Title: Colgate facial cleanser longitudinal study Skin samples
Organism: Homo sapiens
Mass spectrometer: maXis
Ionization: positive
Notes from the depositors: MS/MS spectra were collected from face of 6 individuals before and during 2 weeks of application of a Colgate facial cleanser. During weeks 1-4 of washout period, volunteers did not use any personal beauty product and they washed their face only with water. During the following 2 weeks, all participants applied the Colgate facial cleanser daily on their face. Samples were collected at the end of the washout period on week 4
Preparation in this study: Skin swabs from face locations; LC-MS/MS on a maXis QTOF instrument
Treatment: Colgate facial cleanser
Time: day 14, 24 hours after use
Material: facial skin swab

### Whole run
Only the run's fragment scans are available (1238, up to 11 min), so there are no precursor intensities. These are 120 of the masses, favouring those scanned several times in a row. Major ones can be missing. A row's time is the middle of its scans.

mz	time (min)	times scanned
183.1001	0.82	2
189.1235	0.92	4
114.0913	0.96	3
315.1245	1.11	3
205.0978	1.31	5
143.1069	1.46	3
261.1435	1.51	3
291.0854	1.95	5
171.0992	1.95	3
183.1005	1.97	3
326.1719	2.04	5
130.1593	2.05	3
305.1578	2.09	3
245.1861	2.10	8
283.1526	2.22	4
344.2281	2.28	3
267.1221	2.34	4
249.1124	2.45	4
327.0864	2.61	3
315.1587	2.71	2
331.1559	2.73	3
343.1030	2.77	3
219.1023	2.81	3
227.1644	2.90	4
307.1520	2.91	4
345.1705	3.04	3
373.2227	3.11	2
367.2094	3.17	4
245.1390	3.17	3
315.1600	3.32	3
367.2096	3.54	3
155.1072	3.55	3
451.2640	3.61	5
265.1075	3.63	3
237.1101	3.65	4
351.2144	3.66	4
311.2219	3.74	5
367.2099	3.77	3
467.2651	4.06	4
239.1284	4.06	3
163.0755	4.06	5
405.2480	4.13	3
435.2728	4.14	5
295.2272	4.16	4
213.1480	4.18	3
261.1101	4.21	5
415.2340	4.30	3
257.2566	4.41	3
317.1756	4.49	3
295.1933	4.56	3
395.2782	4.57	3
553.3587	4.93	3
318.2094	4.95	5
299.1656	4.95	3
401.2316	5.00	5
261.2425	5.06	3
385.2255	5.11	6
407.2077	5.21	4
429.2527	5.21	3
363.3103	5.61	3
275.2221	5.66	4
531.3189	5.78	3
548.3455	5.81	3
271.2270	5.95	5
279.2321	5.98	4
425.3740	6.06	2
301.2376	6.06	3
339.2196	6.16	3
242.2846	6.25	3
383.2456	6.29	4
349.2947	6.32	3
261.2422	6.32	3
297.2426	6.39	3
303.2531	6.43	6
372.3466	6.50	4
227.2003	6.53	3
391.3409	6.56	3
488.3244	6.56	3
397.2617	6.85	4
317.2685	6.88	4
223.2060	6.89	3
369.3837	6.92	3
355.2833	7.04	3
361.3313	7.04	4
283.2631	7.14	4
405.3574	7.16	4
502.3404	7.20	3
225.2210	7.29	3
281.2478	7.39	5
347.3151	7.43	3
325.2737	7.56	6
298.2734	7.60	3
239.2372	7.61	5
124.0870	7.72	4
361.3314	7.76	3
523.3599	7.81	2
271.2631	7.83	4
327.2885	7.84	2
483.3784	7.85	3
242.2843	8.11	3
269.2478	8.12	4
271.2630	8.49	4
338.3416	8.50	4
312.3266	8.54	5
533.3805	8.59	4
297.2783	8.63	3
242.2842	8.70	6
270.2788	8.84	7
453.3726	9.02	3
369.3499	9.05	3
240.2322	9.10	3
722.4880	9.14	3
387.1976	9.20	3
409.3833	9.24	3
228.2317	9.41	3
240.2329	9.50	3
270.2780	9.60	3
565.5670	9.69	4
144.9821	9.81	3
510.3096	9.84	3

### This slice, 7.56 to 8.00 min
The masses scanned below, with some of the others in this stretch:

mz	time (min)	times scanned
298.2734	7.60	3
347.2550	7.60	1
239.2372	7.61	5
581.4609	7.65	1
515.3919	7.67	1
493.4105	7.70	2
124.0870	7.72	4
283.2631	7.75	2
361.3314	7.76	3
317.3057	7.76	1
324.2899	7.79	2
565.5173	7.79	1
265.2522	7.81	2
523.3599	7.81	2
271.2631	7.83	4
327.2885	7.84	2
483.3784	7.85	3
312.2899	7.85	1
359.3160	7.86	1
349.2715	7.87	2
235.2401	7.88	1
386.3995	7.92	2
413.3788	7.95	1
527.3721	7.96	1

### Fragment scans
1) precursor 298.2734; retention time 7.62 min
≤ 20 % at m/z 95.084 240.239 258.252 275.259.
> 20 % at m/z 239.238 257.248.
Composition C18H36NO2+; not identified further. Estimated probability 0.95.
Peak assignments:
- 239.238 C16H31O+ (loss of C2H5NO)
- 257.248 C16H33O2+ (loss of C2H3N)

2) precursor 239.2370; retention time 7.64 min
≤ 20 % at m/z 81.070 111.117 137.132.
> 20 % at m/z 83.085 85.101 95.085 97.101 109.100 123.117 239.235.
Composition C16H31O+; not identified further. Estimated probability 1.00. Class: Fatty Acyls.
Peak assignments:
- 81.070 C6H9+
- 83.085 C6H11+
- 85.101 C6H13+
- 95.085 C7H11+
- 97.101 C7H13+
- 109.100 C8H13+
- 111.117 C8H15+
- 123.117 C9H15+
- 137.132 C10H17+
- 239.235 C16H31O+ (precursor)

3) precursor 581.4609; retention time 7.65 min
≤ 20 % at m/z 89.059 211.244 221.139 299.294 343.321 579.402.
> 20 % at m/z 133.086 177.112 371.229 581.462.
C31H65O9+; most likely C31H64O9 as [M+H]+. No structure assigned. Estimated probability 0.94.
Chance of each structure for C31H64O9 [M+H]+:
- CCCCCCCCCCCCCCCOCCOCCOCCOCCOCCOCCOCCOCCO, p=0.28
- none of these, p=0.72
Peak assignments:
- 299.294 C19H39O2+
- 343.321 C21H43O3+
- 371.229 C16H35O9+
- 581.462 C31H65O9+ (precursor)

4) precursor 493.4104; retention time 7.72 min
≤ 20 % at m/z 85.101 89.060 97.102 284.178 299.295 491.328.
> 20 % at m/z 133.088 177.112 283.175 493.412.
C27H57O7+; most likely C27H56O7 as [M+H]+. No structure assigned. Estimated probability 0.95. Class: Organooxygen compounds.
Chance of each structure for C27H56O7 [M+H]+:
- CCCCCCCCCCCCCCCOCCOCCOCCOCCOCCOCCO, p=0.45
- CC(C)CCCC(C)CCCC(C)CCOCCOCCOCCOCCOCCOCCO, p=0.04
- none of these, p=0.51
Peak assignments:
- 85.101 C6H13+
- 283.175 C12H27O7+
- 299.295 C19H39O2+
- 493.412 C27H57O7+ (precursor)

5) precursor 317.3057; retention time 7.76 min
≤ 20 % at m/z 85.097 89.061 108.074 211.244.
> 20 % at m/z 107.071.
C19H41O3+; most likely C19H40O3 as [M+H]+. No structure assigned. Estimated probability 0.97.
Chance of each structure for C19H40O3 [M+H]+:
- 2-(2-pentadecoxyethoxy)ethanol, CCCCCCCCCCCCCCCOCCOCCO, p=0.50
- 2-[2-(3,7,11-trimethyldodecoxy)ethoxy]ethanol, CC(C)CCCC(C)CCCC(C)CCOCCOCCO, p=0.04
- none of these, p=0.46
Peak assignments:
- 107.071 C4H11O3+

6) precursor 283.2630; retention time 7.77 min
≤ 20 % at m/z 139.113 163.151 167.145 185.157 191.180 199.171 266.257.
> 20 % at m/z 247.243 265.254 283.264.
Composition C18H35O2+; not identified further. Estimated probability 1.00.
Peak assignments:
- 139.113 C9H15O+
- 247.243 C18H31+ (loss of 2 H2O)
- 265.254 C18H33O+ (loss of H2O)
- 283.264 C18H35O2+ (precursor)

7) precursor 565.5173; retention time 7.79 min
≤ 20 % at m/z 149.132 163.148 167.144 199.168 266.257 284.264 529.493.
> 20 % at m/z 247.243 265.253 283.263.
Composition C36H69O4+; not identified further. Estimated probability 1.00.
Peak assignments:
- 149.132 C11H17+
- 163.148 C12H19+
- 167.144 C11H19O+
- 199.168 C12H23O2+
- 247.243 C18H31+
- 265.253 C18H33O+
- 283.263 C18H35O2+
- 529.493 C36H65O2+ (loss of 2 H2O)

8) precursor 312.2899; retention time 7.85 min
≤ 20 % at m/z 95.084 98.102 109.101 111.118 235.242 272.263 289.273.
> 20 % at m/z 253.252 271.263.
Composition C19H38NO2+; not identified further. Estimated probability 0.97.
Peak assignments:
- 95.084 C7H11+
- 109.101 C8H13+
- 111.118 C8H15+
- 235.242 C17H31+ (loss of C2H7NO2)
- 253.252 C17H33O+ (loss of C2H5NO)
- 271.263 C17H35O2+ (loss of C2H3N)

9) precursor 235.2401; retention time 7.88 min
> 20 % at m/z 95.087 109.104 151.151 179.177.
Ion formula probably C17H31+. A better scan would help confirm this. Estimated probability 0.86.
Peak assignments:
- 95.087 C7H11+

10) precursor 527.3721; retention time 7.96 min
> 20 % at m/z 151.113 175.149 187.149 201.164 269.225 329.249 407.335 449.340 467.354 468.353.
Composition C33H51O5+; not identified further. Estimated probability 0.99.
Chance of each structure for C33H50O5 [M+H]+:
- COC(=O)C12CCC3(C)C(=CCC4C5(C)CCC(=O)C(C)(C)C5CCC43C)C1CC(C)(C)C(OC(C)=O)C2, p=0.06
- COC(=O)C12CCC(C)=C(C=CC34OC3(C)CCC3C(C)(C)C(OC(C)=O)CCC34C)C1CC(C)(C)CC2, p=0.05
- none of these, p=0.89
Peak assignments:
- 151.113 C10H15O+
- 175.149 C13H19+
- 187.149 C14H19+
- 201.164 C15H21+
- 269.225 C20H29+
- 329.249 C22H33O2+
- 449.340 C31H45O2+ (loss of C2H6O3)
- 467.354 C31H47O3+ (loss of C2H4O2)

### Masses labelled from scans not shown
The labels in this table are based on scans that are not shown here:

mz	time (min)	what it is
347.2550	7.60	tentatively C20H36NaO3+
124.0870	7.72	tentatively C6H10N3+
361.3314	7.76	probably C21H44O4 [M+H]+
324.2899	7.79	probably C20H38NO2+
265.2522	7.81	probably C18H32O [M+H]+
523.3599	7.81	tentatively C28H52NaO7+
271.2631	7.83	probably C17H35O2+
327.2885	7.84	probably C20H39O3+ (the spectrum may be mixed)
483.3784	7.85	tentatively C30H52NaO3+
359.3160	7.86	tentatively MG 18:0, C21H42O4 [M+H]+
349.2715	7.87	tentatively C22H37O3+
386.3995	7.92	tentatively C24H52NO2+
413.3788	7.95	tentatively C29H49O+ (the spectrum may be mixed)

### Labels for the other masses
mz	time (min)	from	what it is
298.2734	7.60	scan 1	C18H36NO2+
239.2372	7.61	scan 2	C16H31O+
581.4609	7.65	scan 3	probably C31H64O9 [M+H]+
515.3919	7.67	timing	probably [M+Na]+ of the molecule that gives 493.4105 (C27H56O7)
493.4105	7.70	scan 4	probably C27H56O7 [M+H]+
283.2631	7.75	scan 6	C18H35O2+
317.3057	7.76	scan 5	probably C19H40O3 [M+H]+
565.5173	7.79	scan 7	C36H69O4+
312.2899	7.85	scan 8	C19H38NO2+
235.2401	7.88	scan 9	tentatively C17H31+
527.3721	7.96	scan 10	C33H51O5+

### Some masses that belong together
- At 7.70 min, 2 masses probably come from one molecule, C27H56O7: 493.4105 [M+H]+ and 515.3919 [M+Na]+.